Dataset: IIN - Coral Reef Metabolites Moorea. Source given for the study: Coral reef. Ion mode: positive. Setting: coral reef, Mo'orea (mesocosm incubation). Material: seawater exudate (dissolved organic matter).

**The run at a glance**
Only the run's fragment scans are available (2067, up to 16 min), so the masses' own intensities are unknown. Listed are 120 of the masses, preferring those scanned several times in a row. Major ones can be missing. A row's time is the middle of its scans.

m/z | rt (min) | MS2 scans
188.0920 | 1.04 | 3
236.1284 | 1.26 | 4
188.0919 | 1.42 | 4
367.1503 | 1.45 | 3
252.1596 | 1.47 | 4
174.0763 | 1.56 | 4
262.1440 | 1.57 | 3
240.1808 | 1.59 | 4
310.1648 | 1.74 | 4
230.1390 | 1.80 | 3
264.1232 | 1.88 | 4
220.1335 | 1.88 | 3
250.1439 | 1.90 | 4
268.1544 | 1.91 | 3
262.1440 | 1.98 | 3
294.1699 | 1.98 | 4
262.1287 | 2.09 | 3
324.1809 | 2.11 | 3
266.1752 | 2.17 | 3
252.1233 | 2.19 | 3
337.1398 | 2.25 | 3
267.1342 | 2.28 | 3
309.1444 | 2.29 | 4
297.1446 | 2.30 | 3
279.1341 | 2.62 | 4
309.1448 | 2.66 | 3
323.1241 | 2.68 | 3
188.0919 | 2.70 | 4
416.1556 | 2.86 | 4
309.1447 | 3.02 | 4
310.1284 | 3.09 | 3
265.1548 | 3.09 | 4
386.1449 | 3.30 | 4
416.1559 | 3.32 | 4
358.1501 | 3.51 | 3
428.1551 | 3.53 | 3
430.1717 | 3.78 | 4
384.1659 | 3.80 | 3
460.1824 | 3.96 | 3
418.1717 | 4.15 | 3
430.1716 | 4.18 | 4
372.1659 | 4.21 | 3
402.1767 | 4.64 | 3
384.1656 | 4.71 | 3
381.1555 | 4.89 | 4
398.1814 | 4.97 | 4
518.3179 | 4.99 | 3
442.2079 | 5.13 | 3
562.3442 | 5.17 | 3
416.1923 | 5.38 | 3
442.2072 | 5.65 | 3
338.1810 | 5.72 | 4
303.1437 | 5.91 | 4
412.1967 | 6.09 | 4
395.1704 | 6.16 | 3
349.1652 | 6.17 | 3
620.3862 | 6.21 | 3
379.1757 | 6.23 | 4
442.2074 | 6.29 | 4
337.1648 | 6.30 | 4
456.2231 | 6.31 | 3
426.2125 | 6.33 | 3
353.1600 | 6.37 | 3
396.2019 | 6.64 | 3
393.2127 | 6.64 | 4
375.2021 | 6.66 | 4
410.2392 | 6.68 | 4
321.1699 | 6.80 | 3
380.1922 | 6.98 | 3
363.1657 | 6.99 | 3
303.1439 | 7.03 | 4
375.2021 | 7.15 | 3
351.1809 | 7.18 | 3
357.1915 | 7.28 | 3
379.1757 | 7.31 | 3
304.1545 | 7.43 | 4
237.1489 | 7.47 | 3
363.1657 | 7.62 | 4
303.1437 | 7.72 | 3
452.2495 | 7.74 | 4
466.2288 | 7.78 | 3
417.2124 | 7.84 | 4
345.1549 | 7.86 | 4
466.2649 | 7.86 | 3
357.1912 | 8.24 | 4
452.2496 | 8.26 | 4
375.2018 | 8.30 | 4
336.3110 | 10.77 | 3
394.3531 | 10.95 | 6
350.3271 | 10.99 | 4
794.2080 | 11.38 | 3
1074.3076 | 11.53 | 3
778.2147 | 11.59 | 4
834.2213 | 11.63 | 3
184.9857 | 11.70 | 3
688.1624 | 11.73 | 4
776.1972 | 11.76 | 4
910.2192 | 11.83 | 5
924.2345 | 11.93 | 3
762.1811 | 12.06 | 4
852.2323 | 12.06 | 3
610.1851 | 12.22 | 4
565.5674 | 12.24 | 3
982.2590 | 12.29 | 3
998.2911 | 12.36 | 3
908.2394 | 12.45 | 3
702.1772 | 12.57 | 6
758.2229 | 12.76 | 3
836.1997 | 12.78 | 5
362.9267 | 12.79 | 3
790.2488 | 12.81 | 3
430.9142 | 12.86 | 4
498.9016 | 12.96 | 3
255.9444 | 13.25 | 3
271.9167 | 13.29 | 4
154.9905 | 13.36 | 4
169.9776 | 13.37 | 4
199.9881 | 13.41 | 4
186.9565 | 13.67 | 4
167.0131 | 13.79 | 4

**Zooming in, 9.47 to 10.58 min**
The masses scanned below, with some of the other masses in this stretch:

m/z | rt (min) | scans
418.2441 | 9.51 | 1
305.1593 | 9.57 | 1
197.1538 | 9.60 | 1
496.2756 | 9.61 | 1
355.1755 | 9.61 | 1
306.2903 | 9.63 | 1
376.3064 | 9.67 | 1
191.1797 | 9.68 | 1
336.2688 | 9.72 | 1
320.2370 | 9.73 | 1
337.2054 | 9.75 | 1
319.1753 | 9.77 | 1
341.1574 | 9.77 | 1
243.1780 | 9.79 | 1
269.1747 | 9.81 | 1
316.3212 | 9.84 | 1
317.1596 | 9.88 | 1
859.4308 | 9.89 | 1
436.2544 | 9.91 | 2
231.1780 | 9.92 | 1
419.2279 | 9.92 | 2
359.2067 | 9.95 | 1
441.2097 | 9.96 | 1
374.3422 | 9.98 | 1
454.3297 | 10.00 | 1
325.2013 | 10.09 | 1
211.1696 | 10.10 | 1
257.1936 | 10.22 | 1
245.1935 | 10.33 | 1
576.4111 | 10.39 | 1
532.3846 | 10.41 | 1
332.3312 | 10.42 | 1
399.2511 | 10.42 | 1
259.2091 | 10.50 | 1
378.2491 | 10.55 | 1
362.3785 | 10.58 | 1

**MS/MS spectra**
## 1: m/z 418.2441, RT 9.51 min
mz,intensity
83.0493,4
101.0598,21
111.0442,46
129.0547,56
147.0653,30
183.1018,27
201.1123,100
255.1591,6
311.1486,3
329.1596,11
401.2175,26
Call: [M+NH4]+ of C20H32O8. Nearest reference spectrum (AA-BD)2 cylic, C1(=O)CCCCC(=O)OCCCCOC(=O)CCCCC(=O)OCCCCO1; the fit is partial, so an isomer is as likely.
Fragment ions: 83.0493 C5H7O+ | 101.0598 C5H9O2+ | 111.0442 C6H7O2+ | 129.0547 C6H9O3+ | 147.0653 C6H11O4+ | 183.1018 C10H15O3+ | 201.1123 C10H17O4+ | 255.1591 C14H23O4+ | 401.2175 C20H33O8+

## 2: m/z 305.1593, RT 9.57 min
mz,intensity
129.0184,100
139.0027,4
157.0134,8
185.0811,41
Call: Tentatively 1,3-Dibutyl citrate, CCCCOC(=O)CC(O)(CC(=O)OCCCC)C(=O)O or a related isomer (C14H24O7, [M+H]+).
Fragment ions: 129.0184 C5H5O4+ | 157.0134 C6H5O5+ | 185.0811 C9H13O4+

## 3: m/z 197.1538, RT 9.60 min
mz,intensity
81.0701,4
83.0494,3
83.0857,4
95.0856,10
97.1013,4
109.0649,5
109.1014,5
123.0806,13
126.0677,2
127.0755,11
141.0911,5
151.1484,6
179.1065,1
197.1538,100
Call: Composition C12H21O2+; not identified further.
Fragment ions: 81.0701 C6H9+ | 83.0494 C5H7O+ | 83.0857 C6H11+ | 95.0856 C7H11+ | 97.1013 C7H13+ | 109.0649 C7H9O+ | 109.1014 C8H13+ | 123.0806 C8H11O+ | 127.0755 C7H11O2+ | 141.0911 C8H13O2+ | 151.1484 C11H19+ | 197.1538 C12H21O2+ precursor

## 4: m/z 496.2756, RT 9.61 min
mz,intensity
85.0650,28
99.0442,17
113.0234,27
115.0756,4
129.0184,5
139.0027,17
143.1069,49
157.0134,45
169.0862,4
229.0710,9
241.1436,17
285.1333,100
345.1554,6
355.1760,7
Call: C22H42NO11+; most likely C22H38O11 as [M+NH4]+. No structure assigned.
Fragment ions: 85.0650 C5H9O+ | 99.0442 C5H7O2+ | 113.0234 C5H5O3+ | 115.0756 C6H11O2+ | 129.0184 C5H5O4+ | 143.1069 C8H15O2+ | 157.0134 C6H5O5+ | 229.0710 C10H13O6+ | 241.1436 C13H21O4+

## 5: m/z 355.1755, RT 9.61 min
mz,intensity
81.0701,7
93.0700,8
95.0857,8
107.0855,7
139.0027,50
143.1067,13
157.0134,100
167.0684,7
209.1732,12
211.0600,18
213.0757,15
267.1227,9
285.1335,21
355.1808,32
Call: Formula candidates: C18H27O7+, score 0.60. The first would be C18H26O7 as [M+H]+. Assuming C18H27O7+: peaks explained: 285.1335 C14H21O6+, 267.1227 C14H19O5+, 213.0757 C10H13O5+, 211.0600 C10H11O5+, 157.0134 C6H5O5+, 143.1067 C8H15O2+, 107.0855 C8H11+, 95.0857 C7H11+, 93.0700 C7H9+, 81.0701 C6H9+. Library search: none.

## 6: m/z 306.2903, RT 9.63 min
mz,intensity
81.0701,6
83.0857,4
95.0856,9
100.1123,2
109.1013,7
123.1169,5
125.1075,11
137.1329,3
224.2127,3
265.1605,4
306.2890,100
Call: Formula candidates: C19H36N3+, score 0.69. Assuming C19H36N3+: fragment formulas: 224.2127 C13H26N3+, 137.1329 C10H17+, 125.1075 C7H13N2+, 123.1169 C9H15+, 109.1013 C8H13+, 100.1123 C6H14N+, 95.0856 C7H11+, 83.0857 C6H11+, 81.0701 C6H9+. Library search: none.

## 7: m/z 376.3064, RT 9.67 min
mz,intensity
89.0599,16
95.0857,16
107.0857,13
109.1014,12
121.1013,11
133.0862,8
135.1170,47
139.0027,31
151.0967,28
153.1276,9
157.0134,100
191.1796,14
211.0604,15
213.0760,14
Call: C20H42NO5+; most likely C20H38O5 as [M+NH4]+. No structure assigned.

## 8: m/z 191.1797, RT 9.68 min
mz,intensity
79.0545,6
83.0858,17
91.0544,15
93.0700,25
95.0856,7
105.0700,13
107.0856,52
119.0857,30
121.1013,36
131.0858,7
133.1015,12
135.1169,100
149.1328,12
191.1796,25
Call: Composition C14H23+; not identified further.
Fragment ions: 79.0545 C6H7+ | 83.0858 C6H11+ | 91.0544 C7H7+ | 93.0700 C7H9+ | 95.0856 C7H11+ | 105.0700 C8H9+ | 107.0856 C8H11+ | 119.0857 C9H11+ | 121.1013 C9H13+ | 133.1015 C10H13+ | 135.1169 C10H15+ | 149.1328 C11H17+ | 191.1796 C14H23+ precursor

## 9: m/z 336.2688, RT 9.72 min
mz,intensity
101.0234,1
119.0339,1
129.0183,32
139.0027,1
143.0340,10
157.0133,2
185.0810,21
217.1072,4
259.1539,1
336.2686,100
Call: By mass alone: 129.0183 C5H5O4+. No formula scored well. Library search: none.

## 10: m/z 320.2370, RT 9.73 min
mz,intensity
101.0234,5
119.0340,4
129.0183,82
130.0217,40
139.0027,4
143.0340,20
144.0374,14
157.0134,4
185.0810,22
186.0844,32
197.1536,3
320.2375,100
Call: By mass alone: 119.0340 C4H7O4+, 101.0234 C4H5O3+. No formula scored well. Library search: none.

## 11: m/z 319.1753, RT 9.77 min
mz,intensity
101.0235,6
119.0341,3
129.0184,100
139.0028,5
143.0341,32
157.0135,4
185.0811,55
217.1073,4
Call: C15H27O7+; most likely C15H26O7 as [M+H]+. No structure assigned. Likely class: Carboxylic acids and derivatives.
Fragment ions: 101.0235 C4H5O3+ | 129.0184 C5H5O4+ | 143.0341 C6H7O4+ | 157.0135 C6H5O5+ | 185.0811 C9H13O4+
Possible structures for C15H26O7 [M+H]+ (probability): 12% CCCCOC(=O)CC(O)(CC(=O)OCCCC)C(=O)OC (in silico) | 7% CCCCOC(=O)CC(O)(CC(=O)OC)C(=O)OCCCC (in silico) | 3% CCCCOC(CC(=O)OC)(CC(=O)OCCC)C(=O)OC | 78% none of these

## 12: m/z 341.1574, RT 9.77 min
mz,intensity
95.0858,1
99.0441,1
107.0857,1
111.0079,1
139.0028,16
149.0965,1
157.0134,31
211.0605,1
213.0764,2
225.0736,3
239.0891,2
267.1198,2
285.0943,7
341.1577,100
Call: Appears at about the same time as scan 11, and together they fit one molecule, C15H26O7, as [M+H]+ there and [M+Na]+ here. The ion is then C15H26NaO7+.
Fragment ions: 95.0858 C7H11+ | 99.0441 C5H7O2+ | 157.0134 C6H5O5+ | 213.0764 C10H13O5+ | 225.0736 C9H14NaO5+ | 239.0891 C10H16NaO5+ | 267.1198 C12H20NaO5+ | 285.0943 C11H18NaO7+ | 341.1577 C15H26NaO7+ precursor

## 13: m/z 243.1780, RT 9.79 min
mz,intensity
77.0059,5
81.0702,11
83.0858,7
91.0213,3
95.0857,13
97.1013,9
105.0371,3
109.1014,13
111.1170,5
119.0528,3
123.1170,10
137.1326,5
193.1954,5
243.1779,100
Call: C14H27OS+; most likely C14H26OS as [M+H]+. No structure assigned.
Fragment ions: 77.0059 C2H5OS+ | 81.0702 C6H9+ | 83.0858 C6H11+ | 91.0213 C3H7OS+ | 95.0857 C7H11+ | 97.1013 C7H13+ | 105.0371 C4H9OS+ | 109.1014 C8H13+ | 111.1170 C8H15+ | 119.0528 C5H11OS+ | 123.1170 C9H15+ | 137.1326 C10H17+ | 193.1954 C14H25+ | 243.1779 C14H27OS+ precursor

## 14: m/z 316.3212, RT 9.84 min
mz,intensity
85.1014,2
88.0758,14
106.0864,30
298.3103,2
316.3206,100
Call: Composition C19H42NO2+; not identified further.
Fragment ions: 85.1014 C6H13+ | 298.3103 C19H40NO+ | 316.3206 C19H42NO2+ precursor

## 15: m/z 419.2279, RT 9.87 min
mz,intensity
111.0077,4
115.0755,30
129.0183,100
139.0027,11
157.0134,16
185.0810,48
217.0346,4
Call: Tentatively CCCCOC(=O)COC(=O)CC(O)(CC(=O)OCCCC)C(=O)OCCCC or a related isomer (C20H34O9, [M+H]+). Likely class: Carboxylic acids and derivatives.
Fragment ions: 115.0755 C6H11O2+ | 129.0183 C5H5O4+ | 157.0134 C6H5O5+ | 185.0810 C9H13O4+

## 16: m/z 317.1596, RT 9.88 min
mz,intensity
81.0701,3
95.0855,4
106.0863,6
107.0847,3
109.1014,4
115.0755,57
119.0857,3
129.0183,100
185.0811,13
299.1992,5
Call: Ion formula probably C15H25O7+.
Fragment ions: 95.0855 C7H11+ | 115.0755 C6H11O2+ | 129.0183 C5H5O4+ | 185.0811 C9H13O4+

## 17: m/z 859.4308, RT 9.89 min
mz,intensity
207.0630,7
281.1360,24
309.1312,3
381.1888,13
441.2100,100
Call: Elutes with scan 15, and the two masses fit one molecule, C20H34O9, as [M+H]+ there and [2M+Na]+ here. Tentatively CCCCOC(=O)COC(=O)CC(O)(CC(=O)OCCCC)C(=O)OCCCC or a related isomer (C20H34O9, [2M+Na]+). Likely class: Carboxylic acids and derivatives. Another ion of the same compound would help confirm this.
Fragment ions: 207.0630 C9H12NaO4+ | 281.1360 C13H22NaO5+ | 381.1888 C18H30NaO7+ | 441.2100 C20H34NaO9+

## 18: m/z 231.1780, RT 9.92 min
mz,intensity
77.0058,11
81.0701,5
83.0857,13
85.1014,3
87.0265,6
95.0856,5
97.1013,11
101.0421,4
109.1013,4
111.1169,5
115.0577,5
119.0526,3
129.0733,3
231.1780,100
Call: C13H27OS+; most likely C13H26OS as [M+H]+. No structure assigned.
Fragment ions: 77.0058 C2H5OS+ | 81.0701 C6H9+ | 83.0857 C6H11+ | 85.1014 C6H13+ | 87.0265 C4H7S+ | 95.0856 C7H11+ | 97.1013 C7H13+ | 101.0421 C5H9S+ | 109.1013 C8H13+ | 111.1169 C8H15+ | 115.0577 C6H11S+ | 119.0526 C5H11OS+ | 129.0733 C7H13S+ | 231.1780 C13H27OS+ precursor

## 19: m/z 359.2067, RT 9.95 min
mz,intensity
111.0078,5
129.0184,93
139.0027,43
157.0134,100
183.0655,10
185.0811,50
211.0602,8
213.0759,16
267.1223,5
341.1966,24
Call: Composition C18H31O7+; not identified further. Likely class: Carboxylic acids and derivatives.
Fragment ions: 111.0078 C5H3O3+ | 129.0184 C5H5O4+ | 157.0134 C6H5O5+ | 183.0655 C9H11O4+ | 185.0811 C9H13O4+ | 213.0759 C10H13O5+ | 341.1966 C18H29O6+

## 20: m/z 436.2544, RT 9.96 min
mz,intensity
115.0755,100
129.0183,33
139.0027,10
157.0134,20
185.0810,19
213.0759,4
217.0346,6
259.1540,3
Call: Appears at about the same time as scan 15, and the two masses fit one molecule, C20H34O9, as [M+H]+ there and [M+NH4]+ here. Tentatively CCCCOC(=O)COC(=O)CC(O)(CC(=O)OCCCC)C(=O)OCCCC or a related isomer (C20H34O9, [M+NH4]+). Likely class: Carboxylic acids and derivatives.
Fragment ions: 115.0755 C6H11O2+ | 129.0183 C5H5O4+ | 157.0134 C6H5O5+ | 185.0810 C9H13O4+ | 217.0346 C8H9O7+

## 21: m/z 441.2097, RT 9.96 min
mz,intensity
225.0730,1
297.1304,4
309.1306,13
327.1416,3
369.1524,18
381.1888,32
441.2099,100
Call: Appears at about the same time as scan 15, and the two masses fit one molecule, C20H34O9, as [M+H]+ there and [M+Na]+ here. The ion is then C20H34NaO9+.
Fragment ions: 297.1304 C13H22NaO6+ | 309.1306 C14H22NaO6+ | 327.1416 C14H24NaO7+ | 369.1524 C16H26NaO8+ | 381.1888 C18H30NaO7+ | 441.2099 C20H34NaO9+ precursor

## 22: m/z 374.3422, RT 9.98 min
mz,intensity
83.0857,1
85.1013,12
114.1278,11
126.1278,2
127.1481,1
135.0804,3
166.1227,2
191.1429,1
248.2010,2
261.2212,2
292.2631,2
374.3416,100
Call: C25H44NO+; most likely C25H43NO as [M+H]+. No structure assigned. Likely class: Benzene and substituted derivatives.
Fragment ions: 83.0857 C6H11+ | 85.1013 C6H13+ | 114.1278 C7H16N+ | 126.1278 C8H16N+ | 127.1481 C9H19+ | 135.0804 C9H11O+ | 166.1227 C10H16NO+ | 191.1429 C13H19O+ | 248.2010 C16H26NO+ | 261.2212 C18H29O+ | 292.2631 C19H34NO+ | 374.3416 C25H44NO+ precursor

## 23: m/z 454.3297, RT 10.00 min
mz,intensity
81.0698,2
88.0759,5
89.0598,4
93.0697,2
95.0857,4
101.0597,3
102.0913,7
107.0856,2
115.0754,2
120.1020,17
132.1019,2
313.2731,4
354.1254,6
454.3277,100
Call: By mass alone: 132.1019 C6H14NO2+, 120.1020 C5H14NO2+, 115.0754 C6H11O2+, 107.0856 C8H11+, 102.0913 C5H12NO+, 101.0597 C5H9O2+, 95.0857 C7H11+, 93.0697 C7H9+, 89.0598 C4H9O2+, 88.0759 C4H10NO+, 81.0698 C6H9+. Commonly read as 89.0598 (polyethylene glycol unit), though other structures fit. No formula scored well. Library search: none.

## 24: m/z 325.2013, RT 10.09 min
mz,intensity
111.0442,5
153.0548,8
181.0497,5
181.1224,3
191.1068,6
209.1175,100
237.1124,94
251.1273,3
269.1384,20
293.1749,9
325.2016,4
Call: Ion formula probably C18H29O5+.
Fragment ions: 111.0442 C6H7O2+ | 153.0548 C8H9O3+ | 181.0497 C9H9O4+ | 191.1068 C12H15O2+ | 209.1175 C12H17O3+ | 237.1124 C13H17O4+ | 269.1384 C14H21O5+ | 293.1749 C17H25O4+ | 325.2016 C18H29O5+ precursor

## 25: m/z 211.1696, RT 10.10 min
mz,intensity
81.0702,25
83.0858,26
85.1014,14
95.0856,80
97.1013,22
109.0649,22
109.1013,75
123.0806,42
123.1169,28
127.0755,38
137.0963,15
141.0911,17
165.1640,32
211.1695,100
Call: C13H23O2+; most likely C13H22O2 as [M+H]+. No structure assigned.
Fragment ions: 81.0702 C6H9+ | 83.0858 C6H11+ | 85.1014 C6H13+ | 95.0856 C7H11+ | 97.1013 C7H13+ | 109.0649 C7H9O+ | 109.1013 C8H13+ | 123.0806 C8H11O+ | 123.1169 C9H15+ | 127.0755 C7H11O2+ | 137.0963 C9H13O+ | 141.0911 C8H13O2+ | 165.1640 C12H21+ | 211.1695 C13H23O2+ precursor

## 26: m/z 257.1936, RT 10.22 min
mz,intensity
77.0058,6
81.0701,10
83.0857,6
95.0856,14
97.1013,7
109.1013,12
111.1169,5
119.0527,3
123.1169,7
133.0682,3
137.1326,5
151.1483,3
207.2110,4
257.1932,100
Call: C15H29OS+; most likely C15H28OS as [M+H]+. No structure assigned.
Fragment ions: 77.0058 C2H5OS+ | 81.0701 C6H9+ | 83.0857 C6H11+ | 95.0856 C7H11+ | 97.1013 C7H13+ | 109.1013 C8H13+ | 111.1169 C8H15+ | 119.0527 C5H11OS+ | 123.1169 C9H15+ | 133.0682 C6H13OS+ | 137.1326 C10H17+ | 151.1483 C11H19+ | 207.2110 C15H27+ | 257.1932 C15H29OS+ precursor

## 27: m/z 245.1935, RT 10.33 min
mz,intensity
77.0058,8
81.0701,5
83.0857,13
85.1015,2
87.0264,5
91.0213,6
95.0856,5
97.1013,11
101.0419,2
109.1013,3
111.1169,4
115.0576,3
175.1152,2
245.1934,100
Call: C14H29OS+; most likely C14H28OS as [M+H]+. No structure assigned.
Fragment ions: 77.0058 C2H5OS+ | 81.0701 C6H9+ | 83.0857 C6H11+ | 85.1015 C6H13+ | 87.0264 C4H7S+ | 91.0213 C3H7OS+ | 95.0856 C7H11+ | 97.1013 C7H13+ | 101.0419 C5H9S+ | 109.1013 C8H13+ | 111.1169 C8H15+ | 115.0576 C6H11S+ | 175.1152 C9H19OS+ | 245.1934 C14H29OS+ precursor

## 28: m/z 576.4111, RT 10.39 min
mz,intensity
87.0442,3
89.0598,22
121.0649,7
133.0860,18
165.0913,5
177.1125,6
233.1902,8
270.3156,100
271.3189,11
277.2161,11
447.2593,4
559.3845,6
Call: Composition C30H58NO9+; not identified further.
Fragment ions: 89.0598 C4H9O2+ | 121.0649 C8H9O+ | 133.0860 C6H13O3+ | 165.0913 C10H13O2+ | 177.1125 C8H17O4+ | 233.1902 C16H25O+ | 270.3156 C18H40N+ | 277.2161 C18H29O2+ | 559.3845 C30H55O9+

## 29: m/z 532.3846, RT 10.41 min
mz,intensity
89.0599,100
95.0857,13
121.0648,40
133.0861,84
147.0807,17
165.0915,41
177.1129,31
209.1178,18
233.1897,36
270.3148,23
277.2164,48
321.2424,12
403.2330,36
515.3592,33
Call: Composition C28H54NO8+; not identified further. Likely class: Benzene and substituted derivatives.
Fragment ions: 95.0857 C7H11+ | 121.0648 C8H9O+ | 147.0807 C10H11O+ | 165.0915 C10H13O2+ | 209.1178 C12H17O3+ | 233.1897 C16H25O+ | 270.3148 C18H40N+ | 277.2164 C18H29O2+ | 403.2330 C20H35O8+ | 515.3592 C28H51O8+

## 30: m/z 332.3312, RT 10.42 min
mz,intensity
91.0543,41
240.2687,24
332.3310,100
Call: [M]+ of C23H42N: Benzyl-dimethyl-tetradecylammonium, CCCCCCCCCCCCCC[N+](C)(C)Cc1ccccc1, or an isomer much like it.
Fragment ions: 91.0543 C7H7+ | 240.2687 C16H34N+ | 332.3310 C23H42N+ precursor

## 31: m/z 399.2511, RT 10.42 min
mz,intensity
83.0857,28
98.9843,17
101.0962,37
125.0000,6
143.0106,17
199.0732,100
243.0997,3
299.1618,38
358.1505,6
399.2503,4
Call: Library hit: Tri(butoxyethyl)phosphate; C18H39O7P; [M+H]+; CCCCOCCOP(=O)(OCCOCCCC)OCCOCCCC. (Organic acids and derivatives / Organic phosphoric acids and derivatives).
Fragment ions: 83.0857 C6H11+ | 98.9843 H4O4P+ | 101.0962 C6H13O+ from *CCOCCCC | 125.0000 C2H6O4P+ | 143.0106 C2H8O5P+ | 199.0732 C6H16O5P+ | 243.0997 C8H20O6P+ | 299.1618 C12H28O6P+ from *OP(=O)(OCCOCCCC)OCCOCCCC | 399.2503 C18H40O7P+ precursor

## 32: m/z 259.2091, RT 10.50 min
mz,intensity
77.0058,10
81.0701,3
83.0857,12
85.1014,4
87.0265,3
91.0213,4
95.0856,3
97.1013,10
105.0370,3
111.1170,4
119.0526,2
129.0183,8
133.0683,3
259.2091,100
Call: C15H31OS+; most likely C15H30OS as [M+H]+. No structure assigned.
Fragment ions: 77.0058 C2H5OS+ | 81.0701 C6H9+ | 83.0857 C6H11+ | 85.1014 C6H13+ | 87.0265 C4H7S+ | 91.0213 C3H7OS+ | 95.0856 C7H11+ | 97.1013 C7H13+ | 105.0370 C4H9OS+ | 111.1170 C8H15+ | 119.0526 C5H11OS+ | 133.0683 C6H13OS+ | 259.2091 C15H31OS+ precursor

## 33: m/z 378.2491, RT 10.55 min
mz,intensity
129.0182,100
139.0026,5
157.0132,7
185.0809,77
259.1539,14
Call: [M+NH4]+ of Tributyl citrate (C18H32O7); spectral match. O=C(OCCCC)C(O)(CC(=O)OCCCC)CC(=O)OCCCC Stereochemistry is not determined.
Fragment ions: 129.0182 C5H5O4+ | 157.0132 C6H5O5+ | 185.0809 C9H13O4+ | 259.1539 C13H23O5+

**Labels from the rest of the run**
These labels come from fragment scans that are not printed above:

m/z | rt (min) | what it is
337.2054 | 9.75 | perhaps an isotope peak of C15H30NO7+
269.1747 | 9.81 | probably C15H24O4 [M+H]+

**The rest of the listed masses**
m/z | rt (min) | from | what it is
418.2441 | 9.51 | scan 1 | tentatively (AA-BD)2 cylic or an isomer, C20H32O8 [M+NH4]+, usually a lab contaminant
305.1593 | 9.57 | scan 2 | tentatively 1,3-Dibutyl citrate or an isomer, C14H24O7 [M+H]+, usually a lab contaminant
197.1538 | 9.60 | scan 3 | C12H21O2+
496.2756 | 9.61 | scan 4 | probably C22H38O11 [M+NH4]+
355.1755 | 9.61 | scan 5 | unknown
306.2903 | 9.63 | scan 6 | unknown
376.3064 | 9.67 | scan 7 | probably C20H38O5 [M+NH4]+
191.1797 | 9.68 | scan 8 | C14H23+
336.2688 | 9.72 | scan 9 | unknown
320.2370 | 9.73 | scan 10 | unknown
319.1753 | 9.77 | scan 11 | probably C15H26O7 [M+H]+
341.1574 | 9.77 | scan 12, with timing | probably [M+Na]+ of the molecule that gives 319.1753 (C15H26O7)
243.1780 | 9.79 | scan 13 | probably C14H26OS [M+H]+
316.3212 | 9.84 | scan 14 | C19H42NO2+
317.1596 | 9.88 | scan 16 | tentatively C15H25O7+
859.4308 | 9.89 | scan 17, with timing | probably [2M+Na]+ of the molecule that gives 419.2279 (C20H34O9), usually a lab contaminant
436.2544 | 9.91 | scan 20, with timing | probably [M+NH4]+ of the molecule that gives 419.2279 (C20H34O9), usually a lab contaminant
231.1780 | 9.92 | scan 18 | probably C13H26OS [M+H]+
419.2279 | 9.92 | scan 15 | tentatively CCCCOC(=O)COC(=O)CC(O)(CC(=O)OCCCC)C(=O)OCCCC or an isomer, C20H34O9 [M+H]+, usually a lab contaminant
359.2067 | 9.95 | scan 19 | C18H31O7+
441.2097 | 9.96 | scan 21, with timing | probably [M+Na]+ of the molecule that gives 419.2279 (C20H34O9), usually a lab contaminant
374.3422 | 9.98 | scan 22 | probably C25H43NO [M+H]+
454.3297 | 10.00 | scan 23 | unknown
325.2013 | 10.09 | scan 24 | tentatively C18H29O5+
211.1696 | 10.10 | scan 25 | probably C13H22O2 [M+H]+
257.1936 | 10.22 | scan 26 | probably C15H28OS [M+H]+
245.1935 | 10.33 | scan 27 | probably C14H28OS [M+H]+
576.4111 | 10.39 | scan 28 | C30H58NO9+
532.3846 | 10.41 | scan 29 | C28H54NO8+
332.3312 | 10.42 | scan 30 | Benzyl-dimethyl-tetradecylammonium or an isomer, C23H42N [M]+, usually a lab contaminant
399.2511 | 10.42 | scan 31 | putatively Tri(butoxyethyl)phosphate, C18H39O7P [M+H]+, usually a lab contaminant
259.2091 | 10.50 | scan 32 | probably C15H30OS [M+H]+
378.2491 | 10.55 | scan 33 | putatively Tributyl citrate, C18H32O7 [M+NH4]+, usually a lab contaminant
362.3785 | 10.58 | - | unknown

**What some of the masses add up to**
- At 9.77 min, 2 masses probably come from one molecule, C15H26O7: 319.1753 [M+H]+ and 341.1574 [M+Na]+.
- At 9.92 min, 4 masses probably come from one molecule, tentatively CCCCOC(=O)COC(=O)CC(O)(CC(=O)OCCCC)C(=O)OCCCC or an isomer (C20H34O9), usually a lab contaminant: 419.2279 [M+H]+, 441.2097 [M+Na]+, 436.2544 [M+NH4]+ and 859.4308 [2M+Na]+.